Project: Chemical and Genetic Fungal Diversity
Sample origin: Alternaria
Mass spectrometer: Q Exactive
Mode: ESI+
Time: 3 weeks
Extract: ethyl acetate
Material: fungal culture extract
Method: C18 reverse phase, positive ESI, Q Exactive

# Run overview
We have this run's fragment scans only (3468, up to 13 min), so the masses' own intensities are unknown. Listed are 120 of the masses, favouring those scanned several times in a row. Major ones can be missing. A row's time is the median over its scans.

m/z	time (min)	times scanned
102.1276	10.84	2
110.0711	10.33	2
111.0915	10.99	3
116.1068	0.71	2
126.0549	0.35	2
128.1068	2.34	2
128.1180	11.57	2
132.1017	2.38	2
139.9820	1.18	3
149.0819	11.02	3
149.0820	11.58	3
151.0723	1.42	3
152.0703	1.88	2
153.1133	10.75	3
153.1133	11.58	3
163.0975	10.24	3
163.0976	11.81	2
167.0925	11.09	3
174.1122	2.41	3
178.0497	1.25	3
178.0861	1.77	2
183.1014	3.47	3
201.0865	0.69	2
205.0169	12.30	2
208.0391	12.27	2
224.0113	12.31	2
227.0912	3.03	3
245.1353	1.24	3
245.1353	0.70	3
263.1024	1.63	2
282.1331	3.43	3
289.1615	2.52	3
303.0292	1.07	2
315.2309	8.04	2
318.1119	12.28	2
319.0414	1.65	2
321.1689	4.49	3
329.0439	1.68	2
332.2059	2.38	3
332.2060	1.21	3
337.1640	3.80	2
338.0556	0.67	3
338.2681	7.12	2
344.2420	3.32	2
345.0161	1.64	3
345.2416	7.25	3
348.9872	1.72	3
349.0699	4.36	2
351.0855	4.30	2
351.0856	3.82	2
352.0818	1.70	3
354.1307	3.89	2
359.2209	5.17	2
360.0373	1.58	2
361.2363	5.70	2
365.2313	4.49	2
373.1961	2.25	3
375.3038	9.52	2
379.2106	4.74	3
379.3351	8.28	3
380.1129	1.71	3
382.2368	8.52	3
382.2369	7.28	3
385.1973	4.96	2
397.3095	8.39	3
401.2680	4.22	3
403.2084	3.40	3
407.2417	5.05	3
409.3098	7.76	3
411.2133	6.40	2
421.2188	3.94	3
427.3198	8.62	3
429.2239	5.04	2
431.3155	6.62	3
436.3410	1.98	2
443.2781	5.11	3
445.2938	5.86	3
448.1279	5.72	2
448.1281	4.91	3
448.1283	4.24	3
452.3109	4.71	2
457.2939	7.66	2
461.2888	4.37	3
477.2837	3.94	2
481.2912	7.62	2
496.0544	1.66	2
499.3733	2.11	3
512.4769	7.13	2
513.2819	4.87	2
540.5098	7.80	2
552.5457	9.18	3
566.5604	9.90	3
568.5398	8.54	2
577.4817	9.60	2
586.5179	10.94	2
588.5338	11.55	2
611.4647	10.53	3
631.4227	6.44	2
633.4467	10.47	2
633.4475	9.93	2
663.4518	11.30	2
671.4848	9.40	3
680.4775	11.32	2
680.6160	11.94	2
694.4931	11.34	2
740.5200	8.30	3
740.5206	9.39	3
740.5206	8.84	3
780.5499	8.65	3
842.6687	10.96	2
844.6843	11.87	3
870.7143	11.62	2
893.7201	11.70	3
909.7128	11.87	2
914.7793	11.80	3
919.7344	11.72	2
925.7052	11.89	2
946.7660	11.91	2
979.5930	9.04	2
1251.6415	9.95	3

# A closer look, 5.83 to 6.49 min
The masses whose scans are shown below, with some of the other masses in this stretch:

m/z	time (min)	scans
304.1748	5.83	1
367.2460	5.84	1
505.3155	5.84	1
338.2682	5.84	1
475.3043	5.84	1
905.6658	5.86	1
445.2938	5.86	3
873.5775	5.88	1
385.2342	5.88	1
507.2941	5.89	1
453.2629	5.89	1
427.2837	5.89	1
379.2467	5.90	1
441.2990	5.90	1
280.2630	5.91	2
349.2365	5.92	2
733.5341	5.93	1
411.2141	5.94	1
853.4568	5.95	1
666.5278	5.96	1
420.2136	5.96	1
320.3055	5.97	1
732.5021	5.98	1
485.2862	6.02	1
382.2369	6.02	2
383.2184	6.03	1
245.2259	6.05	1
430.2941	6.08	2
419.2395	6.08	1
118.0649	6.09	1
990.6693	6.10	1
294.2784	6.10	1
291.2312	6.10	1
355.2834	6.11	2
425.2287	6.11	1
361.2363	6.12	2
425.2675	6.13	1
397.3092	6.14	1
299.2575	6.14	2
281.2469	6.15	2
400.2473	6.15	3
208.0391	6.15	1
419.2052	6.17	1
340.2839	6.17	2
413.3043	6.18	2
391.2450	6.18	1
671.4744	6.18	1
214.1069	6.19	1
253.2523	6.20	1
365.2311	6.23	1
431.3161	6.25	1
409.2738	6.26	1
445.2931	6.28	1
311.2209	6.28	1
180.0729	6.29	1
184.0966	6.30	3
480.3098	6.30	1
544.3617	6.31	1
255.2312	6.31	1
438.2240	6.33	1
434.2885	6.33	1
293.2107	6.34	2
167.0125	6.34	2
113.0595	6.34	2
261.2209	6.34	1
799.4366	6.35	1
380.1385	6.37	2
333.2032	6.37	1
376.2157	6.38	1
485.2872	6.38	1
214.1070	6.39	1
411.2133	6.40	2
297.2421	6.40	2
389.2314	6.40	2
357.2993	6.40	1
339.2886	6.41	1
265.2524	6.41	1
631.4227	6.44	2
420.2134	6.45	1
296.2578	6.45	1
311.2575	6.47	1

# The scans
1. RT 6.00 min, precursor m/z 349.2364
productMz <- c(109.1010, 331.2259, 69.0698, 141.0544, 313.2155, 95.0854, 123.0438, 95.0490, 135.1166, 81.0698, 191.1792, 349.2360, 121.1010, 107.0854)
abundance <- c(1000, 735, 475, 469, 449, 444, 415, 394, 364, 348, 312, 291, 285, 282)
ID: Ion formula C21H33O4+; adduct and structure open. Likely class: Prenol lipids.
Annotated peaks:
  69.0698: C5H9+
  81.0698: C6H9+
  95.0490: C6H7O+
  95.0854: C7H11+
  107.0854: C8H11+
  109.1010: C8H13+
  123.0438: C7H7O2+
  135.1166: C10H15+
  141.0544: C7H9O3+
  191.1792: C14H23+
  313.2155: C21H29O2+
  331.2259: C21H31O3+
  349.2360: precursor

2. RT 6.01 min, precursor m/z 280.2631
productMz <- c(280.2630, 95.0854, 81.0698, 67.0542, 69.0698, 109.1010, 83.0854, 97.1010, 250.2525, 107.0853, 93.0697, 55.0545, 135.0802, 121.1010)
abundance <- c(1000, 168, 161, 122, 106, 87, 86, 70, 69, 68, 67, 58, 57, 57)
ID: Ion formula C18H34NO+; adduct and structure open.
Annotated peaks:
  55.0545: C4H7+
  67.0542: C5H7+
  69.0698: C5H9+
  81.0698: C6H9+
  83.0854: C6H11+
  93.0697: C7H9+
  95.0854: C7H11+
  97.1010: C7H13+
  107.0853: C8H11+
  109.1010: C8H13+
  135.0802: C9H11O+
  250.2525: C17H32N+
  280.2630: precursor

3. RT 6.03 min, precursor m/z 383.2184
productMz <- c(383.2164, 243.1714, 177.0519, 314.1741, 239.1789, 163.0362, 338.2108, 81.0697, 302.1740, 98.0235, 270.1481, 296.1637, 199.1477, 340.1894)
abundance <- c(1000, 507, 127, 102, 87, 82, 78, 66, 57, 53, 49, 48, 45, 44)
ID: Ion C22H32NaO4+, likely [M+Na]+ of C22H32O4; structure open.
Annotated peaks:
  81.0697: C6H9+
  163.0362: C7H8NaO3+
  177.0519: C8H10NaO3+
  199.1477: C15H19+
  239.1789: C18H23+
  243.1714: C15H24NaO+
  383.2164: precursor

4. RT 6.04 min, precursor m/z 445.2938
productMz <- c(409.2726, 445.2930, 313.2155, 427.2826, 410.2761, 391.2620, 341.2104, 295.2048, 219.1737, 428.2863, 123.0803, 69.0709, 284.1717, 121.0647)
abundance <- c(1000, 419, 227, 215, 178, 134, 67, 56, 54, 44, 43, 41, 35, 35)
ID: Ion formula C27H41O5+; adduct and structure open.
Annotated peaks:
  123.0803: C8H11O+
  219.1737: C15H23O+
  295.2048: C21H27O+
  313.2155: C21H29O2+
  341.2104: C22H29O3+
  391.2620: C27H35O2+
  409.2726: C27H37O3+
  427.2826: C27H39O4+
  445.2930: precursor

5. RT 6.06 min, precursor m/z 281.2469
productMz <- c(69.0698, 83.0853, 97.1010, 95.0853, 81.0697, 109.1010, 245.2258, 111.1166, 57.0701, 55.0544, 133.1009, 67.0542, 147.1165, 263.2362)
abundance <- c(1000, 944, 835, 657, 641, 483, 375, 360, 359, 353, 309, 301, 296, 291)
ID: Ion formula C18H33O2+; adduct and structure open.
Annotated peaks:
  55.0544: C4H7+
  57.0701: C4H9+
  67.0542: C5H7+
  69.0698: C5H9+
  81.0697: C6H9+
  83.0853: C6H11+
  95.0853: C7H11+
  97.1010: C7H13+
  109.1010: C8H13+
  111.1166: C8H15+
  133.1009: C10H13+
  147.1165: C11H15+
  245.2258: C18H29+
  263.2362: C18H31O+

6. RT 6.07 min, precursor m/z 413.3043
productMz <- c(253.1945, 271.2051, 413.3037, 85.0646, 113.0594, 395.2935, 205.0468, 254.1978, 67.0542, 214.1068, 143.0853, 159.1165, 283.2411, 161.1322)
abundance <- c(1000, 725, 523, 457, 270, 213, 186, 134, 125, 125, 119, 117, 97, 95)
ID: Ion formula C27H41O3+; adduct and structure open.
Annotated peaks:
  67.0542: C5H7+
  85.0646: C5H9O+
  113.0594: C6H9O2+
  143.0853: C11H11+
  159.1165: C12H15+
  161.1322: C12H17+
  253.1945: C19H25+
  271.2051: C19H27O+
  283.2411: C21H31+
  395.2935: C27H39O2+
  413.3037: precursor

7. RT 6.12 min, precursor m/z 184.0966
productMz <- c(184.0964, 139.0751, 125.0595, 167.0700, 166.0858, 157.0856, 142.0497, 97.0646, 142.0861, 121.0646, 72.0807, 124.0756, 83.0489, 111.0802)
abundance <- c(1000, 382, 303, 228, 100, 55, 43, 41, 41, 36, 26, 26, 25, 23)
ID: Ion C9H14NO3+, likely [M+H]+ of C9H13NO3; structure open.
Annotated peaks:
  72.0807: C4H10N+
  83.0489: C5H7O+
  97.0646: C6H9O+
  111.0802: C7H11O+
  121.0646: C8H9O+
  124.0756: C7H10NO+
  125.0595: C7H9O2+
  139.0751: C8H11O2+
  142.0497: C6H8NO3+
  142.0861: C7H12NO2+
  157.0856: C8H13O3+
  166.0858: C9H12NO2+
  167.0700: C9H11O3+
  184.0964: precursor
Possible structures for C9H13NO3 [M+H]+ (probability):
  3-Aipta, CC(=O)C1=C(O)C(C(C)C)NC1=O (15%)
  not listed (85%)

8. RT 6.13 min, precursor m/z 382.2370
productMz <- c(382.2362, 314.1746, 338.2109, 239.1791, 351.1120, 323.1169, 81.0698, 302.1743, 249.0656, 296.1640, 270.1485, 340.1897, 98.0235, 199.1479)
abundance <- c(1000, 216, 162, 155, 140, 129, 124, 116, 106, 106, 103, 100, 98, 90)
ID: Ion formula C24H32NO3+; adduct and structure open.
Annotated peaks:
  81.0698: C6H9+
  98.0235: C4H4NO2+
  199.1479: C15H19+
  239.1791: C18H23+
  270.1485: C17H20NO2+
  296.1640: C19H22NO2+
  302.1743: C18H24NO3+
  314.1746: C19H24NO3+
  338.2109: C22H28NO2+
  340.1897: C21H26NO3+
  382.2362: precursor

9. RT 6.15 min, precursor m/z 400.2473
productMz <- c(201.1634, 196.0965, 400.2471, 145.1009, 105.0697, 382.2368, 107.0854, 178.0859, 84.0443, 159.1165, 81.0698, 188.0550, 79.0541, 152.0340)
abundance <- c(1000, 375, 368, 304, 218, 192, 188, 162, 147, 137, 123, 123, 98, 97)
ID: [M+H]+, C24H33NO4, CC=CC=CC1C=CC2CC(C)CCC2C1(C)C(O)=C1C(=O)C(C(C)O)N=C1O, Altersetin [level 2] The spectrum does not separate it from CC=CC=CC1C=CC2CC(C)CCC2C1(C)C(=O)c1c(O)[nH]c(C(C)O)c1O.
Annotated peaks:
  79.0541: C6H7+
  81.0698: C6H9+
  84.0443: C4H6NO+
  105.0697: C8H9+
  107.0854: C8H11+
  145.1009: C11H13+
  152.0340: C7H6NO3+
  159.1165: C12H15+
  178.0859: C10H12NO2+
  196.0965: C10H14NO3+
  201.1634: C15H21+
  382.2368: C24H32NO3+
  400.2471: precursor

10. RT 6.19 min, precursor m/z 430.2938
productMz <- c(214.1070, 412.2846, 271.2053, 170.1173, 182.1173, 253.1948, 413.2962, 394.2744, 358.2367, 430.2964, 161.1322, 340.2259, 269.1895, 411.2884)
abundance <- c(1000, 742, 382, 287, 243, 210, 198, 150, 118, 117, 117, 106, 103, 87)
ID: [M+H]+ of C26H39NO4; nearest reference CCC(C)c1c(O)c(C(=O)C2C3C(C)CC(C)CC3C=CC2C2(C)OC2C)c(O)n1C, or a close isomer.
Annotated peaks:
  161.1322: C12H17+
  170.1173: C9H16NO2+
  182.1173: C10H16NO2+
  214.1070: C10H16NO4+
  340.2259: C22H30NO2+
  358.2367: C22H32NO3+
  394.2744: C26H36NO2+
  412.2846: C26H38NO3+
  430.2964: precursor

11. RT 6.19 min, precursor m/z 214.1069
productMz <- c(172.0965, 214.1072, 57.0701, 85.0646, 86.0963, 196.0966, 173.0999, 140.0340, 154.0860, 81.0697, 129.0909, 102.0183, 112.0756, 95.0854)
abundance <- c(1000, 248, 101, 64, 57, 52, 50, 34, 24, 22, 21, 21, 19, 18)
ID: Ion formula C10H16NO4+; adduct and structure open. Possibly formed in the source.
Annotated peaks:
  57.0701: C4H9+
  85.0646: C5H9O+
  86.0963: C5H12N+
  172.0965: C8H14NO3+
  196.0966: C10H14NO3+
  214.1072: precursor

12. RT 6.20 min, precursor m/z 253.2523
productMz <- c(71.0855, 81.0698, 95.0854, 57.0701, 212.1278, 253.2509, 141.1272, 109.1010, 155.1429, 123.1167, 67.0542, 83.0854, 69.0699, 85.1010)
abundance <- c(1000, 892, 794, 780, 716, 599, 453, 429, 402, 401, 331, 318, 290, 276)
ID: Ion formula C17H33O+; adduct and structure open.
Annotated peaks:
  57.0701: C4H9+
  67.0542: C5H7+
  69.0699: C5H9+
  71.0855: C5H11+
  81.0698: C6H9+
  83.0854: C6H11+
  85.1010: C6H13+
  95.0854: C7H11+
  109.1010: C8H13+
  123.1167: C9H15+
  141.1272: C9H17O+
  155.1429: C10H19O+
  253.2509: precursor

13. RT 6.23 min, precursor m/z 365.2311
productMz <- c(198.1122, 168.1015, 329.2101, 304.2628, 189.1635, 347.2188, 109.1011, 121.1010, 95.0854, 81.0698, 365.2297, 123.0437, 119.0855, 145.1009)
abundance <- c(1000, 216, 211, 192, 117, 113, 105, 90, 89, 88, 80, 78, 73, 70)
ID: Ion C21H33O5+, likely [M+H]+ of C21H32O5; structure open. Some main peaks are unassigned, so the spectrum may be mixed.

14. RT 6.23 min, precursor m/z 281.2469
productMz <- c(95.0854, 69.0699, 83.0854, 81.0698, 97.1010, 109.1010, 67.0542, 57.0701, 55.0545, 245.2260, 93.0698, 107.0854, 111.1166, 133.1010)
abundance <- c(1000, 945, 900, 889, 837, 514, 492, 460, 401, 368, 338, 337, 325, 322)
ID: Ion formula C18H33O2+; adduct and structure open. Likely class: Fatty Acyls.
Annotated peaks:
  55.0545: C4H7+
  57.0701: C4H9+
  67.0542: C5H7+
  69.0699: C5H9+
  81.0698: C6H9+
  83.0854: C6H11+
  93.0698: C7H9+
  95.0854: C7H11+
  97.1010: C7H13+
  107.0854: C8H11+
  109.1010: C8H13+
  111.1166: C8H15+
  133.1010: C10H13+
  245.2260: C18H29+

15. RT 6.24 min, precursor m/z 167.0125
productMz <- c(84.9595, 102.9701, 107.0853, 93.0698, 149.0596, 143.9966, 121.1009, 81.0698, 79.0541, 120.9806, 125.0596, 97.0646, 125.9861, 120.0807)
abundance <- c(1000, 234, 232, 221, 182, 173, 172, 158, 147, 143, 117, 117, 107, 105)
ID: Reads as calcium adduct ion (CaC5H7N2O2+).

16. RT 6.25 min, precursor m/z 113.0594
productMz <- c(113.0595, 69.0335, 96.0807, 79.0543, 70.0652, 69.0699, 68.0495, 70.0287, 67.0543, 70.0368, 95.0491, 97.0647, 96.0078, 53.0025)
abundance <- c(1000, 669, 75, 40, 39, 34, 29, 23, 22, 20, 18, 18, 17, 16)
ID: Tentatively (Hydroxyethyl)methacrylate, C=C(C)C(=O)OCCO (C6H10O3, [M+H-H2O]+).
Annotated peaks:
  69.0335: C4H5O+
  69.0699: C5H9+
  113.0595: precursor
Possible structures for C6H10O3 [M+H-H2O]+ (probability):
  (Hydroxyethyl)methacrylate, C=C(C)C(=O)OCCO (67%)
  not listed (33%)

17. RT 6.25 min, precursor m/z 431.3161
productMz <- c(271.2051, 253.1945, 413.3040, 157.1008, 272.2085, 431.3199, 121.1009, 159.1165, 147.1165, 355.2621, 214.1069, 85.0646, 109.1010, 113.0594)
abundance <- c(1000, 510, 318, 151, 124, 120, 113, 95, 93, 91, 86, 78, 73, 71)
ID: Ion C27H43O4+, likely [M+H]+ of C27H42O4; structure open.
Annotated peaks:
  85.0646: C5H9O+
  109.1010: C8H13+
  113.0594: C6H9O2+
  147.1165: C11H15+
  157.1008: C12H13+
  159.1165: C12H15+
  253.1945: C19H25+
  271.2051: C19H27O+
  355.2621: C24H35O2+
  413.3040: C27H41O3+
  431.3199: precursor

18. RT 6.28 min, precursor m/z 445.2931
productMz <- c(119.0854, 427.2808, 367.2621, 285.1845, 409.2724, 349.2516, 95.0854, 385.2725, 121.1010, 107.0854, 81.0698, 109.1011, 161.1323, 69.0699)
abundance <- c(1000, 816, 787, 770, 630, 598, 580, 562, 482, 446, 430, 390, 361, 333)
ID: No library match. No confident formula. Neutral losses: 2 H2O to 409.2724, C2H4O2 to 385.2725. Small ions: 161.1323 C12H17+, 119.0854 C9H11+, 109.1011 C8H13+, 107.0854 C8H11+, 95.0854 C7H11+, 81.0698 C6H9+, 69.0699 C5H9+.

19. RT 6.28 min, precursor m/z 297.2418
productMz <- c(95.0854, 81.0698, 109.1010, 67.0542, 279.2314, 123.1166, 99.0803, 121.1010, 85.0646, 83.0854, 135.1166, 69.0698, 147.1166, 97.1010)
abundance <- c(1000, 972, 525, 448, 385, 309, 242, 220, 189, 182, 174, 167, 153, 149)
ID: A weak lead: FA 18:1;O2, C18H34O4, [M+H-H2O]+.
Annotated peaks:
  67.0542: C5H7+
  69.0698: C5H9+
  81.0698: C6H9+
  83.0854: C6H11+
  85.0646: C5H9O+
  95.0854: C7H11+
  97.1010: C7H13+
  99.0803: C6H11O+
  109.1010: C8H13+
  123.1166: C9H15+
  135.1166: C10H15+
  147.1166: C11H15+
  279.2314: C18H31O2+

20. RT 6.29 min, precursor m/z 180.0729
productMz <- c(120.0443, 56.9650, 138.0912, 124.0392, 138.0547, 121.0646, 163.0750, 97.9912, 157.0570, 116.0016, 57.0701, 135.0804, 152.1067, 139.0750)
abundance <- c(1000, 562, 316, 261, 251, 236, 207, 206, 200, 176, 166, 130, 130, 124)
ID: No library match. No confident formula. Small ions: 57.0701 C4H9+.

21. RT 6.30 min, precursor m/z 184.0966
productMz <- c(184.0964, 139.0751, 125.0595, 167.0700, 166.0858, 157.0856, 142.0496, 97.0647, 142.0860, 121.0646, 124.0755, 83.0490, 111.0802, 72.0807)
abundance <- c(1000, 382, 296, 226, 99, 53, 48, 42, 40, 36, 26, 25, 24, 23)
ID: Ion C9H14NO3+, likely [M+H]+ of C9H13NO3; structure open.
Annotated peaks:
  72.0807: C4H10N+
  83.0490: C5H7O+
  97.0647: C6H9O+
  111.0802: C7H11O+
  121.0646: C8H9O+
  124.0755: C7H10NO+
  125.0595: C7H9O2+
  139.0751: C8H11O2+
  142.0496: C6H8NO3+
  142.0860: C7H12NO2+
  157.0856: C8H13O3+
  166.0858: C9H12NO2+
  167.0700: C9H11O3+
  184.0964: precursor
Possible structures for C9H13NO3 [M+H]+ (probability):
  3-Aipta, CC(=O)C1=C(O)C(C(C)C)NC1=O (15%)
  not listed (85%)

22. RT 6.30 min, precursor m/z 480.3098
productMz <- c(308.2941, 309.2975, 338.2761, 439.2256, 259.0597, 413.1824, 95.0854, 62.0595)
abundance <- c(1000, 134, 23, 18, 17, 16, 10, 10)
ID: [M+H]+ of C23H46NO7P; a weak lead is GP-NAE 18:1, CCCCCCCCC=CCCCCCCCC(=O)NCCOP(=O)(O)OCC(O)CO or something close to it. Likely class: Glycerophospholipids.
Annotated peaks:
  308.2941: C20H38NO+

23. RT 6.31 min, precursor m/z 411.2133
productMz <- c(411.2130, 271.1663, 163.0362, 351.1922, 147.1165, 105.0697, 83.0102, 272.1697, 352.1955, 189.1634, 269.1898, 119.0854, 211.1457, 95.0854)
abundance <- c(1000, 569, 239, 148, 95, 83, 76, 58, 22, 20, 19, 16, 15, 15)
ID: Ion C23H32NaO5+, likely [M+Na]+ of C23H32O5; structure open.
Annotated peaks:
  83.0102: C2H4NaO2+
  105.0697: C8H9+
  147.1165: C11H15+
  163.0362: C7H8NaO3+
  271.1663: C16H24NaO2+
  351.1922: C21H28NaO3+
  411.2130: precursor
Possible structures for C23H32O5 [M+Na]+ (probability):
  Tricycloalternarene b, CC(=O)OCC(C)=CCCC(C)C1=CCC2(C)OC3=C(CC12)C(=O)C(O)CC3 (11%)
  not listed (89%)

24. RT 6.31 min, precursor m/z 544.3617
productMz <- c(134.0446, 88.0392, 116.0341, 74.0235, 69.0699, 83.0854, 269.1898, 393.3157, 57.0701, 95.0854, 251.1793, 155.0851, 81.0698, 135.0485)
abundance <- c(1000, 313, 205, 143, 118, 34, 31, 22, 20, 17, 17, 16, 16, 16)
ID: Ion formula probably C32H50NO6+. This scan alone may not settle the call.
Annotated peaks:
  69.0699: C5H9+
  74.0235: C2H4NO2+
  88.0392: C3H6NO2+
  116.0341: C4H6NO3+
  134.0446: C4H8NO4+

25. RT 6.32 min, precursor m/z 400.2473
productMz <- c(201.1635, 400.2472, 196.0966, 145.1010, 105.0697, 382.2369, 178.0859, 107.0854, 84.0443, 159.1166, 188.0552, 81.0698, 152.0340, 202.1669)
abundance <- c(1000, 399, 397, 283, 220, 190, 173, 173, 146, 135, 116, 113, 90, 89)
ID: [M+H]+ of C24H33NO4. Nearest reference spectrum Altersetin, CC=CC=CC1C=CC2CC(C)CCC2C1(C)C(O)=C1C(=O)C(C(C)O)N=C1O; the fit is partial, so an isomer is as likely. Could also be CC=CC=CC1C=CC2CC(C)CCC2C1(C)C(=O)c1c(O)[nH]c(C(C)O)c1O.
Annotated peaks:
  81.0698: C6H9+
  84.0443: C4H6NO+
  105.0697: C8H9+
  107.0854: C8H11+
  145.1010: C11H13+
  152.0340: C7H6NO3+
  159.1166: C12H15+
  178.0859: C10H12NO2+
  196.0966: C10H14NO3+
  201.1635: C15H21+
  382.2369: C24H32NO3+
  400.2472: precursor

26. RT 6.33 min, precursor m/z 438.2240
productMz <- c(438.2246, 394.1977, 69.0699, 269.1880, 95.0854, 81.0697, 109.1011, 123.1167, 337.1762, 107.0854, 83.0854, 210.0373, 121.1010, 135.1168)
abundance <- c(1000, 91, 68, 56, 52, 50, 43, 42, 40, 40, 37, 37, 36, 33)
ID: Ion C24H33NNaO5+, likely [M+Na]+ of C24H33NO5; structure open. This scan alone may not settle the call.
Annotated peaks:
  69.0699: C5H9+
  81.0697: C6H9+
  83.0854: C6H11+
  95.0854: C7H11+
  107.0854: C8H11+
  109.1011: C8H13+
  123.1167: C9H15+
  135.1168: C10H15+
  210.0373: C7H9NNaO5+
  269.1880: C17H26NaO+
  337.1762: C20H26NaO3+
  394.1977: C22H29NNaO4+
  438.2246: precursor

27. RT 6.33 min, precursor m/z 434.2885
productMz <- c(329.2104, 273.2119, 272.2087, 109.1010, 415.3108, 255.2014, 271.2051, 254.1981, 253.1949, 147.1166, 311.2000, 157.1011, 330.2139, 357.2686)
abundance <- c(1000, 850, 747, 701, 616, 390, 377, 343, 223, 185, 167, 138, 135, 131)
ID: Ion C25H40NO5+, likely [M+NH4]+ of C25H36O5; structure open.

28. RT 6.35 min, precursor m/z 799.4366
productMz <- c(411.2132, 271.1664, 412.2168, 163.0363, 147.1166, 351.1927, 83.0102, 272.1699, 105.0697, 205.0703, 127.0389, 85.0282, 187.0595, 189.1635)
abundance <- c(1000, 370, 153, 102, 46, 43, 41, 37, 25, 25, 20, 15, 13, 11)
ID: Elutes with scan 23, and together they fit one molecule, C23H32O5, as [M+Na]+ there and [2M+Na]+ here. The ion is then C46H64NaO10+.
Annotated peaks:
  83.0102: C2H4NaO2+
  147.1166: C11H15+
  163.0363: C7H8NaO3+
  271.1664: C16H24NaO2+
  351.1927: C21H28NaO3+
  411.2132: C23H32NaO5+

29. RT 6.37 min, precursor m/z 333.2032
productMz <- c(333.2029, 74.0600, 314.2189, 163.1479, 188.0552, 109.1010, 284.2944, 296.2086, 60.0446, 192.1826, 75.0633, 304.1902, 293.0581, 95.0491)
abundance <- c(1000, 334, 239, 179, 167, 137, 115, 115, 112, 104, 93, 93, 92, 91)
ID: Ion formula probably C18H30NaO4+.

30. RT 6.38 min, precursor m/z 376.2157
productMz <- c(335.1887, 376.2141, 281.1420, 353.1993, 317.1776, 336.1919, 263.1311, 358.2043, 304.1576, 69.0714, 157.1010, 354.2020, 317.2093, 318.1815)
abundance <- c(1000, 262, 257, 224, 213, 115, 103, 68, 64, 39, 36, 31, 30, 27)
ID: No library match. No confident formula.

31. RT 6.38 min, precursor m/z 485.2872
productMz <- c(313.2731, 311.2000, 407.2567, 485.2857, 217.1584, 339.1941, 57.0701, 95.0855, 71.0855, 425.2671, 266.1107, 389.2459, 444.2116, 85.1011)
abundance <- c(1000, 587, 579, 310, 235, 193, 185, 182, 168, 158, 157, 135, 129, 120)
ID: A weak lead: LPG 16:0, C22H45O9P, [M+H]+.
Annotated peaks:
  57.0701: C4H9+
  71.0855: C5H11+
  85.1011: C6H13+
  95.0855: C7H11+
  217.1584: C15H21O+
  313.2731: C19H37O3+
  389.2459: C20H38O5P+
  425.2671: C20H42O7P+
  485.2857: precursor

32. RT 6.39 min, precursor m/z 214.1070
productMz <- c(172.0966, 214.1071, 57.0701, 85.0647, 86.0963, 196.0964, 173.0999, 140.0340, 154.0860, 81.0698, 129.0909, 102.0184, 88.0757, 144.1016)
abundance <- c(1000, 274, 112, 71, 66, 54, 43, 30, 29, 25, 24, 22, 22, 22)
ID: Ion formula C10H16NO4+; adduct and structure open.
Annotated peaks:
  57.0701: C4H9+
  85.0647: C5H9O+
  86.0963: C5H12N+
  172.0966: C8H14NO3+
  196.0964: C10H14NO3+
  214.1071: precursor

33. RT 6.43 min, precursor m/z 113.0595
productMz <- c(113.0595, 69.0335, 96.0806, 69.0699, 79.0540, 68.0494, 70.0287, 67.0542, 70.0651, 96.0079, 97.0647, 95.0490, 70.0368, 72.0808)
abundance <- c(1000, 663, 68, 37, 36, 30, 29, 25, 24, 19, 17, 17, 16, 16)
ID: Ion formula C6H9O2+; adduct and structure open. Possibly formed in the source.
Annotated peaks:
  69.0335: C4H5O+
  69.0699: C5H9+
  113.0595: precursor

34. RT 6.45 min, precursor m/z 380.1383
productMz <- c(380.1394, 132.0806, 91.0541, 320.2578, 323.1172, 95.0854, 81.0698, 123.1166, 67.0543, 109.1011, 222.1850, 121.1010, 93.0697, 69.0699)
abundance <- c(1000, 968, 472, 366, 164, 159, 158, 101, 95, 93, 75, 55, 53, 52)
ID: [M+H]+ of C24H17N3O2; probably Benzomalvin B, CN1C(=O)c2ccccc2-n2c(nc3ccccc3c2=O)C1=Cc1ccccc1 or a near isomer. Likely class: Pyrimidodiazepines.
Annotated peaks:
  67.0543: C5H7+
  81.0698: C6H9+
  91.0541: C7H7+
  93.0697: C7H9+
  132.0806: C9H10N+
  323.1172: C22H15N2O+
  380.1394: precursor
Possible structures for C24H17N3O2 [M+H]+ (probability):
  Benzomalvin B, CN1C(=O)c2ccccc2-n2c(nc3ccccc3c2=O)C1=Cc1ccccc1 (29%)
  not listed (71%)

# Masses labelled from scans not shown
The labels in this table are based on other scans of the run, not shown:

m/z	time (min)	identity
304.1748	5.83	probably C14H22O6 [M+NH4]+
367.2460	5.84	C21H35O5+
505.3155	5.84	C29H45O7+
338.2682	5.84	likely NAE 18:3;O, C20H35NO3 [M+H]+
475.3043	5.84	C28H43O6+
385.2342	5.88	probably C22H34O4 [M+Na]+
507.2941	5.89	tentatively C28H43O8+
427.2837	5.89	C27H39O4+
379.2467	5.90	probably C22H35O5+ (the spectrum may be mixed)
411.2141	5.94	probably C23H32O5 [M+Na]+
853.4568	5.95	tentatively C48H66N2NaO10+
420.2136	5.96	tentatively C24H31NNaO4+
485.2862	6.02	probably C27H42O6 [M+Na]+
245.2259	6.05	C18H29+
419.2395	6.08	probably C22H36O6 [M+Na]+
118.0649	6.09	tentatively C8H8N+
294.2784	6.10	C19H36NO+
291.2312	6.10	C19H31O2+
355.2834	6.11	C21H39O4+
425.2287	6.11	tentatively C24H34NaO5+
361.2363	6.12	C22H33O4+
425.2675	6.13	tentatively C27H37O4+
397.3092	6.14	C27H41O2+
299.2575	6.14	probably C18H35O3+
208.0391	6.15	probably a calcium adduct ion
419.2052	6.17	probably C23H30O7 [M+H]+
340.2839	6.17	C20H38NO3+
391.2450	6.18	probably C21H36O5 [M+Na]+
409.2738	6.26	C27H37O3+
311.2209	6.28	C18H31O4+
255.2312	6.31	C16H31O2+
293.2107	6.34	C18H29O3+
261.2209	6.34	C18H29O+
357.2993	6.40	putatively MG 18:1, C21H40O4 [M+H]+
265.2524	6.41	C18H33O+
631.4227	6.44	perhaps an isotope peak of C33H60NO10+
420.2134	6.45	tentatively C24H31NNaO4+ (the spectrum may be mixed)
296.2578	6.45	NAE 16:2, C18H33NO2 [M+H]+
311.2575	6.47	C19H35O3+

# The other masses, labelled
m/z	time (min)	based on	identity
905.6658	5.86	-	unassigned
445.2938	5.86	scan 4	C27H41O5+
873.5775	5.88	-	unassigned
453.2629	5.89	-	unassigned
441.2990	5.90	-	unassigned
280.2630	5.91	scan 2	C18H34NO+
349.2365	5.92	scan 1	C21H33O4+
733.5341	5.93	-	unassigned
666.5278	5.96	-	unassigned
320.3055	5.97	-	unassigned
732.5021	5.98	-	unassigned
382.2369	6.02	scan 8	C24H32NO3+
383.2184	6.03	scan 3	probably C22H32O4 [M+Na]+
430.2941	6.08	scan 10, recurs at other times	tentatively CCC(C)c1c(O)c(C(=O)C2C3C(C)CC(C)CC3C=CC2C2(C)OC2C)c(O)n1C or an isomer, C26H39NO4 [M+H]+ (perhaps background, or a peak's tail)
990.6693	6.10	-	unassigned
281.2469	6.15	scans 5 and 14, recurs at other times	C18H33O2+ (perhaps background, or a peak's tail)
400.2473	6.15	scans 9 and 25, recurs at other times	putatively Altersetin or an isomer, C24H33NO4 [M+H]+ (perhaps background, or a peak's tail)
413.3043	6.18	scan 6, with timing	probably [M+H-H2O]+ of the molecule that gives 431.3161 (C27H42O4)
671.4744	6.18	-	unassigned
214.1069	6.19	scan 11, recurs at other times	C10H16NO4+ (perhaps background, or a peak's tail)
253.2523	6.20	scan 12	C17H33O+
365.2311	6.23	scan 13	probably C21H32O5 [M+H]+ (the spectrum may be mixed)
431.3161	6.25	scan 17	probably C27H42O4 [M+H]+
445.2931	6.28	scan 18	unassigned
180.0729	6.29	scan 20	unassigned
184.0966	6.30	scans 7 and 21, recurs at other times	probably C9H13NO3 [M+H]+ (perhaps background, or a peak's tail)
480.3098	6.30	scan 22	tentatively GP-NAE 18:1 or an isomer, C23H46NO7P [M+H]+
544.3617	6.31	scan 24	tentatively C32H50NO6+
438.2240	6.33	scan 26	probably C24H33NO5 [M+Na]+
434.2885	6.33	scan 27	probably C25H36O5 [M+NH4]+
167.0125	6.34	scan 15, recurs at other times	probably a calcium adduct ion (perhaps background, or a peak's tail)
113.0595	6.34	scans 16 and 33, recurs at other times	tentatively (Hydroxyethyl)methacrylate, C6H10O3 [M+H-H2O]+, usually a lab contaminant (perhaps background, or a peak's tail)
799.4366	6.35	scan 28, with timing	probably [2M+Na]+ of the molecule that gives 411.2133 (C23H32O5)
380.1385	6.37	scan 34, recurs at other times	likely Benzomalvin B or an isomer, C24H17N3O2 [M+H]+ (perhaps background, or a peak's tail)
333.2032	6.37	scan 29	tentatively C18H30NaO4+
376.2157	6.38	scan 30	unassigned
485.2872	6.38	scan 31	tentatively LPG 16:0, C22H45O9P [M+H]+
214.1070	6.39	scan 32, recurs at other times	C10H16NO4+ (perhaps background, or a peak's tail)
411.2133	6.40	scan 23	probably C23H32O5 [M+Na]+
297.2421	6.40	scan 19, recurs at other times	tentatively FA 18:1;O2, C18H34O4 [M+H-H2O]+ (perhaps background, or a peak's tail)
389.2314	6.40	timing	probably [M+H]+ of the molecule that gives 411.2133 (C23H32O5)
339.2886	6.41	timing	probably [M+H-H2O]+ of the molecule that gives 357.2993 (putatively MG 18:1)

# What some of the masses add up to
- At 6.25 min, 2 masses probably come from one molecule, C27H42O4: 431.3161 [M+H]+ and 413.3043 [M+H-H2O]+.
- At 6.40 min, 3 masses probably come from one molecule, C23H32O5: 411.2133 [M+Na]+, 389.2314 [M+H]+ and 799.4366 [2M+Na]+.
- At 6.40 min, 2 masses probably come from one molecule, putatively MG 18:1 (C21H40O4): 357.2993 [M+H]+ and 339.2886 [M+H-H2O]+.